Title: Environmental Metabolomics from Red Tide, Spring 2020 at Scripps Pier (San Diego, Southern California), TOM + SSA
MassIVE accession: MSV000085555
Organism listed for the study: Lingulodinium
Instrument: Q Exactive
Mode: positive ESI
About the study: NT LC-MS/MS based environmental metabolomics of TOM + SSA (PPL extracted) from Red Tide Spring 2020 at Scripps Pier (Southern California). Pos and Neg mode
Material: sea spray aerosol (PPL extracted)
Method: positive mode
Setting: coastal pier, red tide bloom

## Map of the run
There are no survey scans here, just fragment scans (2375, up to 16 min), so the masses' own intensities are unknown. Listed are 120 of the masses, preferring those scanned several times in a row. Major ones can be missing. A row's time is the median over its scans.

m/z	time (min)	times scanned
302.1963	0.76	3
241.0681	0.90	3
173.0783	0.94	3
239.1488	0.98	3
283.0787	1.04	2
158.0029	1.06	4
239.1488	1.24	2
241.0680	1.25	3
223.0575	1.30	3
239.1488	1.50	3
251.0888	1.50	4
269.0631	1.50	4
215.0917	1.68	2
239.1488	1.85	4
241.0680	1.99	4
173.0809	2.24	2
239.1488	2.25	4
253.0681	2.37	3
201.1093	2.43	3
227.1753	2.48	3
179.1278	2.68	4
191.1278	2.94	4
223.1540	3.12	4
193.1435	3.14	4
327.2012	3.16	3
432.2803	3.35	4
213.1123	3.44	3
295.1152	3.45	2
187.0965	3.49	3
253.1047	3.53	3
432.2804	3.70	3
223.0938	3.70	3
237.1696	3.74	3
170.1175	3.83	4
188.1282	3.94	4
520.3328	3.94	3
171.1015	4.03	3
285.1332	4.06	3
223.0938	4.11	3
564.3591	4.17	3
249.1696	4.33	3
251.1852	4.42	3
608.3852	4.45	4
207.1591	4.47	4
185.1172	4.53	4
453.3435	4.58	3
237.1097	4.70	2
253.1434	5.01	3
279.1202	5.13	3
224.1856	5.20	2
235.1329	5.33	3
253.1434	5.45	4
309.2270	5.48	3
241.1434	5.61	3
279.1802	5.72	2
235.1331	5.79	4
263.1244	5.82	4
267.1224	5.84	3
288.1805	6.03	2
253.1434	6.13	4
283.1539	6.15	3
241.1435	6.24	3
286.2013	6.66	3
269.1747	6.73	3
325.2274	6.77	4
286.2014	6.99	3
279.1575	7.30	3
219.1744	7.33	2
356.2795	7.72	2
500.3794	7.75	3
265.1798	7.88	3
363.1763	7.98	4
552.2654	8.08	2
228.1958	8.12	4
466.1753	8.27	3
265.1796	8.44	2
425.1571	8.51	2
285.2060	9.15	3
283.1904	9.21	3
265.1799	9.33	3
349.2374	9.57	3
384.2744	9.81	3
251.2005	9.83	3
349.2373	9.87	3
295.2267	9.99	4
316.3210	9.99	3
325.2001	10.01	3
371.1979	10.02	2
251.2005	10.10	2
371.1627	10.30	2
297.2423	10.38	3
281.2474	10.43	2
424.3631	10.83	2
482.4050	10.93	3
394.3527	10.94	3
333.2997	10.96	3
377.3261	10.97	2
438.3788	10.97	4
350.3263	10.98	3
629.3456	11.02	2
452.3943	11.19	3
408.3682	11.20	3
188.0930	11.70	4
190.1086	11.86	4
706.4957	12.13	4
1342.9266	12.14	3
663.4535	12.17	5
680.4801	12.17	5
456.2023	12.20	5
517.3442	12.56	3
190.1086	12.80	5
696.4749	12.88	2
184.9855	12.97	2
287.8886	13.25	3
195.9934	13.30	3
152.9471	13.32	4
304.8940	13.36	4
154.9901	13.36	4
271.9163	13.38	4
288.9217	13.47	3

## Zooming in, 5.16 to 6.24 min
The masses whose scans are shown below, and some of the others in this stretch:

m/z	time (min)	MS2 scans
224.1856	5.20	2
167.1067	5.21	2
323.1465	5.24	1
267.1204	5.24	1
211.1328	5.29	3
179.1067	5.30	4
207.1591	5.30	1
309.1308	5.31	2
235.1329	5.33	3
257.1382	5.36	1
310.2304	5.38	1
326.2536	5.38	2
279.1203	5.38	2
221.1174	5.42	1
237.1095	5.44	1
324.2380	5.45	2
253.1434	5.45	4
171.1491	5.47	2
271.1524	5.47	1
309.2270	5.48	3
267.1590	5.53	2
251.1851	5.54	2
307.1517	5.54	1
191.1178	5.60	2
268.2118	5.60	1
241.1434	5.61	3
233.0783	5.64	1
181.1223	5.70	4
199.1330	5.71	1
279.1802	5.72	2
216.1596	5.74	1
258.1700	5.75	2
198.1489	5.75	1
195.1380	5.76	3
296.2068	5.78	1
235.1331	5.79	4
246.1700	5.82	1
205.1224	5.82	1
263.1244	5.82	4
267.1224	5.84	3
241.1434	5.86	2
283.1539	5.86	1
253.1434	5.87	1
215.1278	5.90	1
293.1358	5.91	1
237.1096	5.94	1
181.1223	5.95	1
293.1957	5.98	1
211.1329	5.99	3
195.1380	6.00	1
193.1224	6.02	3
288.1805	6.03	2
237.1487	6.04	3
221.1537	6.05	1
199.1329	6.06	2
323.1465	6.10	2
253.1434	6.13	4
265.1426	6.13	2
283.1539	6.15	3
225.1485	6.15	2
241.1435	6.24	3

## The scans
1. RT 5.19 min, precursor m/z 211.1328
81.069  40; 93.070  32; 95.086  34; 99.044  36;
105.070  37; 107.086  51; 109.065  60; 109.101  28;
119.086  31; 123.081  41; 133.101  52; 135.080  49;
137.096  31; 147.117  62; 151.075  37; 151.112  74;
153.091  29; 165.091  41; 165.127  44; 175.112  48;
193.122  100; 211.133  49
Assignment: Composition C12H19O3+; not identified further.
Peak assignments:
211.133 C12H19O3+ precursor
193.122 C12H17O2+
175.112 C12H15O+
165.127 C11H17O+
165.091 C10H13O2+
153.091 C9H13O2+
151.112 C10H15O+
151.075 C9H11O2+
147.117 C11H15+
119.086 C9H11+
109.101 C8H13+
109.065 C7H9O+
107.086 C8H11+
105.070 C8H9+
99.044 C5H7O2+
95.086 C7H11+
93.070 C7H9+
81.069 C6H9+

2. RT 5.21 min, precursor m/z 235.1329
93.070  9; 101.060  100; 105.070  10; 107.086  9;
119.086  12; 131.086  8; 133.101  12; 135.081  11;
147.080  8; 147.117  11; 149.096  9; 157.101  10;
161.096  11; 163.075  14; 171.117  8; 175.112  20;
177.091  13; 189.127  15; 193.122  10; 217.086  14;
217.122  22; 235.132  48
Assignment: Composition C14H19O3+; not identified further.
Peak assignments:
235.132 C14H19O3+ precursor
217.122 C14H17O2+
193.122 C12H17O2+
189.127 C13H17O+
177.091 C11H13O2+
175.112 C12H15O+
171.117 C13H15+
163.075 C10H11O2+
161.096 C11H13O+
157.101 C12H13+
149.096 C10H13O+
147.117 C11H15+
147.080 C10H11O+
131.086 C10H11+
119.086 C9H11+
107.086 C8H11+
105.070 C8H9+
101.060 C5H9O2+
93.070 C7H9+

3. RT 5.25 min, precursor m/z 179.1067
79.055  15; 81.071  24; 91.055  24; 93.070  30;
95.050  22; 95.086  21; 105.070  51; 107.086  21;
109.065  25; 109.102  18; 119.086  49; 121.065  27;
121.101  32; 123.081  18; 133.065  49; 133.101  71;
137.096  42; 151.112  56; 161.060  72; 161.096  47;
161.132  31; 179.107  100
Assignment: C11H15O2+; most likely C11H14O2 as [M+H]+. No structure assigned.
Peak assignments:
179.107 C11H15O2+ precursor
161.096 C11H13O+
151.112 C10H15O+
133.065 C9H9O+
121.065 C8H9O+
119.086 C9H11+
109.102 C8H13+
109.065 C7H9O+
107.086 C8H11+
105.070 C8H9+
95.086 C7H11+
95.050 C6H7O+
93.070 C7H9+
91.055 C7H7+
81.071 C6H9+
79.055 C6H7+

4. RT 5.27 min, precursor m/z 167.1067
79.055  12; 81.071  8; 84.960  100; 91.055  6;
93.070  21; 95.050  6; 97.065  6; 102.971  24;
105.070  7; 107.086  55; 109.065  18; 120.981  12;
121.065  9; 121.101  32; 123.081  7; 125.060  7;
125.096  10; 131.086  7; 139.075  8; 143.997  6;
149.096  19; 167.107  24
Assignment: C10H15O2+; most likely C10H14O2 as [M+H]+. No structure assigned.
Peak assignments:
167.107 C10H15O2+ precursor
149.096 C10H13O+
139.075 C8H11O2+
131.086 C10H11+
125.096 C8H13O+
125.060 C7H9O2+
121.065 C8H9O+
109.065 C7H9O+
107.086 C8H11+
105.070 C8H9+
97.065 C6H9O+
95.050 C6H7O+
93.070 C7H9+
91.055 C7H7+
81.071 C6H9+
79.055 C6H7+

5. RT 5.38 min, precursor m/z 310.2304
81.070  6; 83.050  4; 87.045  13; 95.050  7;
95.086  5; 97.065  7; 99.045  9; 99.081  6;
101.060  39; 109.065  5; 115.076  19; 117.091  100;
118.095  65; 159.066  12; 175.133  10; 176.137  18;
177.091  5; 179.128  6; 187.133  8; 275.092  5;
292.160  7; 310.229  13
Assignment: Ion formula probably C15H33O6+. The selected precursor is its M+1 isotope peak.

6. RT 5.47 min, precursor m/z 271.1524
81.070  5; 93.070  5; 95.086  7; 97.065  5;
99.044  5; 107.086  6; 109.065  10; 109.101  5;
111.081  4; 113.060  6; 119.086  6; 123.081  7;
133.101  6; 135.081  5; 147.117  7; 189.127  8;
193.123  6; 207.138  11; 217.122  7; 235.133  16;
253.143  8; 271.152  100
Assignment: Mass differences fit H2O to 253.143, 2 H2O to 235.133, 3 H2O to 217.122, CH2O2 + H2O to 207.138. Fragments with one fitting formula: 147.117 C11H15+, 119.086 C9H11+, 113.060 C6H9O2+, 111.081 C7H11O+, 109.101 C8H13+, 109.065 C7H9O+, 107.086 C8H11+, 99.044 C5H7O2+, 95.086 C7H11+, 93.070 C7H9+, 81.070 C6H9+. Candidate ion formulas, none certain: C8H24N4O4P+, score 0.33. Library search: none.

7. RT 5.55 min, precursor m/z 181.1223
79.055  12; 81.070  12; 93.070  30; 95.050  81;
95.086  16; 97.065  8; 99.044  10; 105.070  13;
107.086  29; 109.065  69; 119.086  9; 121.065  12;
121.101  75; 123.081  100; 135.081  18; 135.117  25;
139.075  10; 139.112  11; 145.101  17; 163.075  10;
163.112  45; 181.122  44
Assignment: Composition C11H17O2+; not identified further.
Peak assignments:
181.122 C11H17O2+ precursor
163.112 C11H15O+
145.101 C11H13+
139.112 C9H15O+
139.075 C8H11O2+
135.117 C10H15+
121.065 C8H9O+
119.086 C9H11+
109.065 C7H9O+
107.086 C8H11+
105.070 C8H9+
99.044 C5H7O2+
97.065 C6H9O+
95.086 C7H11+
95.050 C6H7O+
93.070 C7H9+
81.070 C6H9+
79.055 C6H7+

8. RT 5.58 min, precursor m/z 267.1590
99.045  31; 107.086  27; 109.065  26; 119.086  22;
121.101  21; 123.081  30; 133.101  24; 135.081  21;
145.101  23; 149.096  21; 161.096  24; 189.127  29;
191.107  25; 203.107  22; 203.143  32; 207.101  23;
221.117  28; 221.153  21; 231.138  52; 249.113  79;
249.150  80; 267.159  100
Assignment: Composition C15H23O4+; not identified further.
Peak assignments:
267.159 C15H23O4+ precursor
249.150 C15H21O3+
231.138 C15H19O2+
221.117 C13H17O3+
207.101 C12H15O3+
203.143 C14H19O+
203.107 C13H15O2+
191.107 C12H15O2+
189.127 C13H17O+
161.096 C11H13O+
149.096 C10H13O+
145.101 C11H13+
119.086 C9H11+
109.065 C7H9O+
107.086 C8H11+
99.045 C5H7O2+

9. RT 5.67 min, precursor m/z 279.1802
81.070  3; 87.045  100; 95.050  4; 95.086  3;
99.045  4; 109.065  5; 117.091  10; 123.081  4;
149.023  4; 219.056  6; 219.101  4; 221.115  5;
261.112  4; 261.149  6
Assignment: C13H27O6+; most likely C13H26O6 as [M+H]+. No structure assigned.
Peak assignments:
117.091 C6H13O2+
109.065 C7H9O+
99.045 C5H7O2+
95.050 C6H7O+
87.045 C4H7O2+

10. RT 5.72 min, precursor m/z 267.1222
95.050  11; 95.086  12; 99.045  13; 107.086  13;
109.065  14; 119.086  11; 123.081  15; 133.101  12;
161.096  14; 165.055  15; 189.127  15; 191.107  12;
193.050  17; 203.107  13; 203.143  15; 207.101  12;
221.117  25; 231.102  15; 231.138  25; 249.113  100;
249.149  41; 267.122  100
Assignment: Composition C14H19O5+; not identified further.
Peak assignments:
267.122 C14H19O5+ precursor
249.113 C14H17O4+
231.102 C14H15O3+
221.117 C13H17O3+
207.101 C12H15O3+
203.107 C13H15O2+
193.050 C10H9O4+
191.107 C12H15O2+
189.127 C13H17O+
165.055 C9H9O3+
161.096 C11H13O+
119.086 C9H11+
109.065 C7H9O+
107.086 C8H11+
99.045 C5H7O2+
95.086 C7H11+
95.050 C6H7O+

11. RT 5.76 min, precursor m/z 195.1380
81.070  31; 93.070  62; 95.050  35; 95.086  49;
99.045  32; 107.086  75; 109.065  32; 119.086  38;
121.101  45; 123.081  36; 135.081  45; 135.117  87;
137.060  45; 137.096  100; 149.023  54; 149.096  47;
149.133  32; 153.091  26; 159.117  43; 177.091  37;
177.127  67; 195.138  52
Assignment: Composition C12H19O2+; not identified further.
Peak assignments:
195.138 C12H19O2+ precursor
177.127 C12H17O+
159.117 C12H15+
153.091 C9H13O2+
149.133 C11H17+
149.096 C10H13O+
137.060 C8H9O2+
135.117 C10H15+
119.086 C9H11+
109.065 C7H9O+
107.086 C8H11+
99.045 C5H7O2+
95.086 C7H11+
95.050 C6H7O+
93.070 C7H9+
81.070 C6H9+

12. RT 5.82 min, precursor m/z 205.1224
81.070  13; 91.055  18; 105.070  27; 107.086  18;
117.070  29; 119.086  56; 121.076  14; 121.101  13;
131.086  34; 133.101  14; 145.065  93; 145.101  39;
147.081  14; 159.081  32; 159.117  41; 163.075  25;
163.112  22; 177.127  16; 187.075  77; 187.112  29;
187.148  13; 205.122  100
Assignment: Composition C13H17O2+; not identified further.
Peak assignments:
205.122 C13H17O2+ precursor
187.112 C13H15O+
177.127 C12H17O+
163.112 C11H15O+
163.075 C10H11O2+
159.117 C12H15+
159.081 C11H11O+
147.081 C10H11O+
145.101 C11H13+
145.065 C10H9O+
131.086 C10H11+
119.086 C9H11+
117.070 C9H9+
107.086 C8H11+
105.070 C8H9+
91.055 C7H7+
81.070 C6H9+

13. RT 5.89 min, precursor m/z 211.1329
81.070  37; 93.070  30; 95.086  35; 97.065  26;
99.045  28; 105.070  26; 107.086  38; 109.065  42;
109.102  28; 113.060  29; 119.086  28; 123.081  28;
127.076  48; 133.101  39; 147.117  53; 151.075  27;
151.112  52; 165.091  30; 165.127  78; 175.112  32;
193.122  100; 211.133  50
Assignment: C12H19O3+; most likely C12H18O3 as [M+H]+. No structure assigned.
Peak assignments:
211.133 C12H19O3+ precursor
193.122 C12H17O2+
175.112 C12H15O+
165.127 C11H17O+
165.091 C10H13O2+
151.112 C10H15O+
151.075 C9H11O2+
147.117 C11H15+
127.076 C7H11O2+
119.086 C9H11+
113.060 C6H9O2+
109.102 C8H13+
109.065 C7H9O+
107.086 C8H11+
105.070 C8H9+
99.045 C5H7O2+
97.065 C6H9O+
95.086 C7H11+
93.070 C7H9+
81.070 C6H9+

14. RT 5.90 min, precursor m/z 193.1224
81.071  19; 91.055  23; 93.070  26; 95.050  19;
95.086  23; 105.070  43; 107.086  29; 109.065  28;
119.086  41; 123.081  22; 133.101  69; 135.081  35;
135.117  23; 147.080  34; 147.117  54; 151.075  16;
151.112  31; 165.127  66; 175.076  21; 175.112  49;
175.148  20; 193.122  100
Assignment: Composition C12H17O2+; not identified further.
Peak assignments:
193.122 C12H17O2+ precursor
175.112 C12H15O+
165.127 C11H17O+
151.112 C10H15O+
151.075 C9H11O2+
147.117 C11H15+
147.080 C10H11O+
135.117 C10H15+
119.086 C9H11+
109.065 C7H9O+
107.086 C8H11+
105.070 C8H9+
95.086 C7H11+
95.050 C6H7O+
93.070 C7H9+
91.055 C7H7+
81.071 C6H9+

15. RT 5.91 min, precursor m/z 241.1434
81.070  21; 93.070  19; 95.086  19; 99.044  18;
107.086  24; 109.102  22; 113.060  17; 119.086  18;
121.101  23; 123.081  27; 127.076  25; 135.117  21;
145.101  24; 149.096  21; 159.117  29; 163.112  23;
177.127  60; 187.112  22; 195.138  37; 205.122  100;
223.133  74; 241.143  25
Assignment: Composition C13H21O4+; not identified further.
Peak assignments:
241.143 C13H21O4+ precursor
223.133 C13H19O3+
205.122 C13H17O2+
195.138 C12H19O2+
187.112 C13H15O+
177.127 C12H17O+
163.112 C11H15O+
159.117 C12H15+
149.096 C10H13O+
145.101 C11H13+
135.117 C10H15+
127.076 C7H11O2+
119.086 C9H11+
113.060 C6H9O2+
109.102 C8H13+
107.086 C8H11+
99.044 C5H7O2+
95.086 C7H11+
93.070 C7H9+
81.070 C6H9+

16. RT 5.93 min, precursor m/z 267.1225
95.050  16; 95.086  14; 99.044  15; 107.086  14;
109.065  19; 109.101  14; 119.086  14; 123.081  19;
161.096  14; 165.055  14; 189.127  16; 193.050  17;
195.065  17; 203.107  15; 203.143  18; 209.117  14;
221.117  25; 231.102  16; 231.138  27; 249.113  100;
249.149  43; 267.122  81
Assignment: Composition C14H19O5+; not identified further.
Peak assignments:
267.122 C14H19O5+ precursor
249.113 C14H17O4+
231.102 C14H15O3+
221.117 C13H17O3+
209.117 C12H17O3+
203.107 C13H15O2+
195.065 C10H11O4+
193.050 C10H9O4+
189.127 C13H17O+
165.055 C9H9O3+
161.096 C11H13O+
119.086 C9H11+
109.101 C8H13+
109.065 C7H9O+
107.086 C8H11+
99.044 C5H7O2+
95.086 C7H11+
95.050 C6H7O+

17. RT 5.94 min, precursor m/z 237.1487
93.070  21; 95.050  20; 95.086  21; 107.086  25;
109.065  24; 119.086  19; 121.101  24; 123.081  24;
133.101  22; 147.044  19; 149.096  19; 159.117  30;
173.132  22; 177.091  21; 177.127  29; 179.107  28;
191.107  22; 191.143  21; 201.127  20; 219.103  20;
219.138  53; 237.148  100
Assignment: Composition C14H21O3+; not identified further.
Structure candidates for C14H20O3 [M+H]+, most likely first:
CC(=O)C=C(C)C12OOC(C=C1C)CC2(C)C 12%
none of these 88%
Peak assignments:
237.148 C14H21O3+ precursor
219.138 C14H19O2+
201.127 C14H17O+
191.143 C13H19O+
191.107 C12H15O2+
179.107 C11H15O2+
177.127 C12H17O+
177.091 C11H13O2+
173.132 C13H17+
159.117 C12H15+
149.096 C10H13O+
119.086 C9H11+
109.065 C7H9O+
107.086 C8H11+
95.086 C7H11+
95.050 C6H7O+
93.070 C7H9+

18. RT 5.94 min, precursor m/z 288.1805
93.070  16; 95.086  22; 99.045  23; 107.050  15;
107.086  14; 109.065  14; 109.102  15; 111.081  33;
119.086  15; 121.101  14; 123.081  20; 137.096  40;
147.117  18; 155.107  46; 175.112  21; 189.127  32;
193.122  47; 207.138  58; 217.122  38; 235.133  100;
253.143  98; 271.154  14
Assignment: C14H26NO5+; most likely C14H22O5 as [M+NH4]+. No structure assigned.
Peak assignments:
253.143 C14H21O4+
235.133 C14H19O3+
217.122 C14H17O2+
207.138 C13H19O2+
193.122 C12H17O2+
189.127 C13H17O+
175.112 C12H15O+
155.107 C9H15O2+
147.117 C11H15+
119.086 C9H11+
111.081 C7H11O+
109.102 C8H13+
109.065 C7H9O+
107.086 C8H11+
107.050 C7H7O+
99.045 C5H7O2+
95.086 C7H11+
93.070 C7H9+

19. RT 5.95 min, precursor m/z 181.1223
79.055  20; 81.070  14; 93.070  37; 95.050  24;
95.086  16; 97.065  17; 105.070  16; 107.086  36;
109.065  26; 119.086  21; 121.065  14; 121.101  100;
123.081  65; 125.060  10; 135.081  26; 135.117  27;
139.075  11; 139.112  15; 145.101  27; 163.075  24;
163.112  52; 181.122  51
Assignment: Composition C11H17O2+; not identified further.
Peak assignments:
181.122 C11H17O2+ precursor
163.112 C11H15O+
145.101 C11H13+
139.112 C9H15O+
139.075 C8H11O2+
135.117 C10H15+
125.060 C7H9O2+
121.065 C8H9O+
119.086 C9H11+
109.065 C7H9O+
107.086 C8H11+
105.070 C8H9+
97.065 C6H9O+
95.086 C7H11+
95.050 C6H7O+
93.070 C7H9+
81.070 C6H9+
79.055 C6H7+

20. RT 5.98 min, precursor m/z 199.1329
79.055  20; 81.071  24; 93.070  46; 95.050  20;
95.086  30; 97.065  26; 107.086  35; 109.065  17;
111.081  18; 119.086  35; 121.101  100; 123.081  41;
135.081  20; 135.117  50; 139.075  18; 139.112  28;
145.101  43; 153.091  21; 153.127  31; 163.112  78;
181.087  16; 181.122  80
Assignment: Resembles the [M+H]+ spectrum of 7-methylidene-10-oxo-4-propan-2-ylundec-5-enoic acid (C=C(C=CC(CCC(=O)O)C(C)C)CCC(C)=O, m/z 253.1798); the precursor differs by -C4H6. That gives C11H18O3 ([M+H]+). The formula is firmer than the structure.
Peak assignments:
181.122 C11H17O2+
163.112 C11H15O+
153.091 C9H13O2+
145.101 C11H13+
139.112 C9H15O+
135.117 C10H15+
119.086 C9H11+
111.081 C7H11O+
109.065 C7H9O+
107.086 C8H11+
97.065 C6H9O+
95.086 C7H11+
93.070 C7H9+
81.071 C6H9+
79.055 C6H7+

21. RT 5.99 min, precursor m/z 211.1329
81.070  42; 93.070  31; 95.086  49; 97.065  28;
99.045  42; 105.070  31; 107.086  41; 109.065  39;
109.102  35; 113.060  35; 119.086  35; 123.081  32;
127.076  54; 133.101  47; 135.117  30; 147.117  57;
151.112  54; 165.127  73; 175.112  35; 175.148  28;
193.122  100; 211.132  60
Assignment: C12H19O3+; most likely C12H18O3 as [M+H]+. No structure assigned.
Peak assignments:
211.132 C12H19O3+ precursor
193.122 C12H17O2+
175.112 C12H15O+
165.127 C11H17O+
151.112 C10H15O+
147.117 C11H15+
135.117 C10H15+
127.076 C7H11O2+
119.086 C9H11+
113.060 C6H9O2+
109.102 C8H13+
109.065 C7H9O+
107.086 C8H11+
105.070 C8H9+
99.045 C5H7O2+
97.065 C6H9O+
95.086 C7H11+
93.070 C7H9+
81.070 C6H9+

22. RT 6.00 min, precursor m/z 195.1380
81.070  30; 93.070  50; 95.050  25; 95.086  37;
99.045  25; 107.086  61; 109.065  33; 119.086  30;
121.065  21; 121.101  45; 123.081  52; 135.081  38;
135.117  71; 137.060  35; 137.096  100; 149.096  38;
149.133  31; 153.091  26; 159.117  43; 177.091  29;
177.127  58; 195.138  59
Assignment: Composition C12H19O2+; not identified further.
Peak assignments:
195.138 C12H19O2+ precursor
177.127 C12H17O+
159.117 C12H15+
153.091 C9H13O2+
149.133 C11H17+
149.096 C10H13O+
137.060 C8H9O2+
135.117 C10H15+
121.065 C8H9O+
119.086 C9H11+
109.065 C7H9O+
107.086 C8H11+
99.045 C5H7O2+
95.086 C7H11+
95.050 C6H7O+
93.070 C7H9+
81.070 C6H9+

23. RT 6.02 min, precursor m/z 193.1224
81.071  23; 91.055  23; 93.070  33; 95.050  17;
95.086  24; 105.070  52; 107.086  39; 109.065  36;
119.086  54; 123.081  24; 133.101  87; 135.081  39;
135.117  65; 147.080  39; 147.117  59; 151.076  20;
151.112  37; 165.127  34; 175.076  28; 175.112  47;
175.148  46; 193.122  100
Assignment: Composition C12H17O2+; not identified further.
Peak assignments:
193.122 C12H17O2+ precursor
175.112 C12H15O+
165.127 C11H17O+
151.112 C10H15O+
151.076 C9H11O2+
147.117 C11H15+
147.080 C10H11O+
135.117 C10H15+
119.086 C9H11+
109.065 C7H9O+
107.086 C8H11+
105.070 C8H9+
95.086 C7H11+
95.050 C6H7O+
93.070 C7H9+
91.055 C7H7+
81.071 C6H9+

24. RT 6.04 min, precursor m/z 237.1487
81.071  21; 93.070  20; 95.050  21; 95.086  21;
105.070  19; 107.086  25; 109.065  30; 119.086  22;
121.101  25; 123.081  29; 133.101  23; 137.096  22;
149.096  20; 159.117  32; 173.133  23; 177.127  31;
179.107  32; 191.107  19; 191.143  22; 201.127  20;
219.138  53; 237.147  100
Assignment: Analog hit: Dihydroartemisinin | CC1CCC2C(C)C(O)OC3OC4(C)CCC1C32OO4 | [M+H-2H2O]+ | delta -12.0000 | -C. That gives C14H21O3+. The link is tentative.
Peak assignments:
237.147 C14H21O3+ precursor
219.138 C14H19O2+
201.127 C14H17O+
191.143 C13H19O+
191.107 C12H15O2+
179.107 C11H15O2+
177.127 C12H17O+
173.133 C13H17+
159.117 C12H15+
149.096 C10H13O+
119.086 C9H11+
109.065 C7H9O+
107.086 C8H11+
105.070 C8H9+
95.086 C7H11+
95.050 C6H7O+
93.070 C7H9+
81.071 C6H9+

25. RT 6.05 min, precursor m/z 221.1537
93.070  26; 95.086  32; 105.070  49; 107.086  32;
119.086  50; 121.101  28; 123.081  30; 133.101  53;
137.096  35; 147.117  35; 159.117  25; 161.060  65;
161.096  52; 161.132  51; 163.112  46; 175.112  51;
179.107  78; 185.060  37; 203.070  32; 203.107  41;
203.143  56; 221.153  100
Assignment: Composition C14H21O2+; not identified further.
Peak assignments:
221.153 C14H21O2+ precursor
203.143 C14H19O+
179.107 C11H15O2+
175.112 C12H15O+
163.112 C11H15O+
161.132 C12H17+
161.096 C11H13O+
159.117 C12H15+
147.117 C11H15+
119.086 C9H11+
107.086 C8H11+
105.070 C8H9+
95.086 C7H11+
93.070 C7H9+

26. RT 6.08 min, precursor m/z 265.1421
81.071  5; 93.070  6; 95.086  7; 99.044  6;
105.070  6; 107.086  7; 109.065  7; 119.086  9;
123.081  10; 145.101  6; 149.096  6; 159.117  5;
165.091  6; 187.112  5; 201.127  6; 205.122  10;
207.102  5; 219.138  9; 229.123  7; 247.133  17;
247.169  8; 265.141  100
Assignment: Mass differences fit H2O to 247.133, 2 H2O to 229.123, CH2O2 to 219.138, C2H4O2 to 205.122. Fragments with one fitting formula: 159.117 C12H15+, 149.096 C10H13O+, 145.101 C11H13+, 119.086 C9H11+, 109.065 C7H9O+, 107.086 C8H11+, 105.070 C8H9+, 99.044 C5H7O2+, 95.086 C7H11+, 93.070 C7H9+, 81.071 C6H9+. Formula: undetermined. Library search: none.

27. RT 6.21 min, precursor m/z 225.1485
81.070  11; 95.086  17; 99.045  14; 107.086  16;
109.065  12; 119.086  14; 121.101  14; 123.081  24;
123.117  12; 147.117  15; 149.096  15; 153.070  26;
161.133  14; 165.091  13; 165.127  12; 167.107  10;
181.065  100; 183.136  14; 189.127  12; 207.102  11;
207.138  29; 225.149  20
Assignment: Composition C13H21O3+; not identified further.
Peak assignments:
225.149 C13H21O3+ precursor
207.138 C13H19O2+
189.127 C13H17O+
167.107 C10H15O2+
165.127 C11H17O+
165.091 C10H13O2+
161.133 C12H17+
149.096 C10H13O+
147.117 C11H15+
123.117 C9H15+
119.086 C9H11+
109.065 C7H9O+
107.086 C8H11+
99.045 C5H7O2+
95.086 C7H11+
81.070 C6H9+

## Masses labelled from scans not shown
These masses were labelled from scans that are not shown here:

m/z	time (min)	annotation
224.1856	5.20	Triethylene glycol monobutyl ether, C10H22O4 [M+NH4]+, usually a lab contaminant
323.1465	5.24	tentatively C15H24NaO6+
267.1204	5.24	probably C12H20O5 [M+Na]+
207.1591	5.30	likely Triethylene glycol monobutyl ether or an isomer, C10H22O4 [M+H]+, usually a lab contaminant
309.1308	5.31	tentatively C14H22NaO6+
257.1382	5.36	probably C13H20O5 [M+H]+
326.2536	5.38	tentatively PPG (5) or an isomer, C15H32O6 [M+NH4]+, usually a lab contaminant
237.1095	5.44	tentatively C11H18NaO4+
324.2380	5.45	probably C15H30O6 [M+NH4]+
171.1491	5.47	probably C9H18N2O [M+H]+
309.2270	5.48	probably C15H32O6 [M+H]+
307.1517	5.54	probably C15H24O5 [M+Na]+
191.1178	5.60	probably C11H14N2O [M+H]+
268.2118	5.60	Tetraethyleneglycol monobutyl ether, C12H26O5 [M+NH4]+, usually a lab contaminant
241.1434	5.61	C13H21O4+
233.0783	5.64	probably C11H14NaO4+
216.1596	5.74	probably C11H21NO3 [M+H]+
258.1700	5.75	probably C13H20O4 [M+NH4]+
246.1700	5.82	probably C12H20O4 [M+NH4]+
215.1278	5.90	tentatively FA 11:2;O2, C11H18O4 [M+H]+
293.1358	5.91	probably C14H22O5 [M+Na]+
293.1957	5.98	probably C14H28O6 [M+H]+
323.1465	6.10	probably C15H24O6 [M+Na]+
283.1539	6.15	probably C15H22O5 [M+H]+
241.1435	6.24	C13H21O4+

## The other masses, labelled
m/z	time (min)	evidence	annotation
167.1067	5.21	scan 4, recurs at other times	probably C10H14O2 [M+H]+ (perhaps background, or a peak's tail)
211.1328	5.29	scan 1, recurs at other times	C12H19O3+ (perhaps background, or a peak's tail)
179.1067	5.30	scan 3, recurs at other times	probably C11H14O2 [M+H]+ (perhaps background, or a peak's tail)
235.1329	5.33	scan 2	C14H19O3+
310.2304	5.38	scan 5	perhaps an isotope peak of C15H33O6+
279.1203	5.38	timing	probably [M+Na]+ of the molecule that gives 257.1382 (C13H20O5)
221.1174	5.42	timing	probably [M+H-2H2O]+ of the molecule that gives 257.1382 (C13H20O5)
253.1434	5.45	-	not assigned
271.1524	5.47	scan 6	not assigned
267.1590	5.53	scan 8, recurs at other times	C15H23O4+ (perhaps background, or a peak's tail)
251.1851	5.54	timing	probably [M+H]+ of the molecule that gives 268.2118 (Tetraethyleneglycol monobutyl ether), usually a lab contaminant
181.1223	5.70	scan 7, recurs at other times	C11H17O2+ (perhaps background, or a peak's tail)
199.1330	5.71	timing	probably [M+H-NH3]+ of the molecule that gives 216.1596 (C11H21NO3)
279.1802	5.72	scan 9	probably C13H26O6 [M+H]+
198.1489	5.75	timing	probably [M+H-H2O]+ of the molecule that gives 216.1596 (C11H21NO3)
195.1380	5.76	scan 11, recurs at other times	C12H19O2+ (perhaps background, or a peak's tail)
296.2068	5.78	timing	probably [M+NH4]+ of the molecule that gives 279.1802 (C13H26O6)
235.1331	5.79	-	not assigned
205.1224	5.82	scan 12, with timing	probably [M+H-2H2O]+ of the molecule that gives 258.1700 (C13H20O4)
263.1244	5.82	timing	probably [M+Na]+ of the molecule that gives 258.1700 (C13H20O4)
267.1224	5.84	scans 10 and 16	C14H19O5+
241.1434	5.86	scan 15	C13H21O4+
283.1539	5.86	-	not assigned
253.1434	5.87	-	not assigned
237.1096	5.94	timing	probably [M+Na]+ of the molecule that gives 215.1278 (tentatively FA 11:2;O2)
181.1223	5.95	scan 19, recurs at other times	C11H17O2+ (perhaps background, or a peak's tail)
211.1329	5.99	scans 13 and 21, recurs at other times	probably C12H18O3 [M+H]+ (perhaps background, or a peak's tail)
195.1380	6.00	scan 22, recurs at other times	C12H19O2+ (perhaps background, or a peak's tail)
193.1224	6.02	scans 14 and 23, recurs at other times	C12H17O2+ (perhaps background, or a peak's tail)
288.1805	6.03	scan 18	probably C14H22O5 [M+NH4]+
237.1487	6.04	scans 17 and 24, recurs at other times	C14H21O3+ (perhaps background, or a peak's tail)
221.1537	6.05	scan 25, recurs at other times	C14H21O2+ (perhaps background, or a peak's tail)
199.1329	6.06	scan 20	probably C11H18O3 [M+H]+
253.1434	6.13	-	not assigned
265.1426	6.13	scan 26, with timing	probably [M+H-H2O]+ of the molecule that gives 283.1539 (C15H22O5)
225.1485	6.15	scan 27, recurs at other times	C13H21O3+ (perhaps background, or a peak's tail)

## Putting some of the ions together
- At 5.36 min, 3 masses probably come from one molecule, C13H20O5: 257.1382 [M+H]+, 279.1203 [M+Na]+ and 221.1174 [M+H-2H2O]+.
- At 5.60 min, 2 masses probably come from one molecule, Tetraethyleneglycol monobutyl ether (C12H26O5), usually a lab contaminant: 268.2118 [M+NH4]+ and 251.1851 [M+H]+.
- At 5.72 min, 2 masses probably come from one molecule, C13H26O6: 279.1802 [M+H]+ and 296.2068 [M+NH4]+.
- At 5.74 min, 3 masses probably come from one molecule, C11H21NO3: 216.1596 [M+H]+, 198.1489 [M+H-H2O]+ and 199.1330 [M+H-NH3]+.
- At 5.75 min, 3 masses probably come from one molecule, C13H20O4: 258.1700 [M+NH4]+, 263.1244 [M+Na]+ and 205.1224 [M+H-2H2O]+.
- At 5.90 min, 2 masses probably come from one molecule, tentatively FA 11:2;O2 (C11H18O4): 215.1278 [M+H]+ and 237.1096 [M+Na]+.
- At 6.15 min, 2 masses probably come from one molecule, C15H22O5: 283.1539 [M+H]+ and 265.1426 [M+H-H2O]+.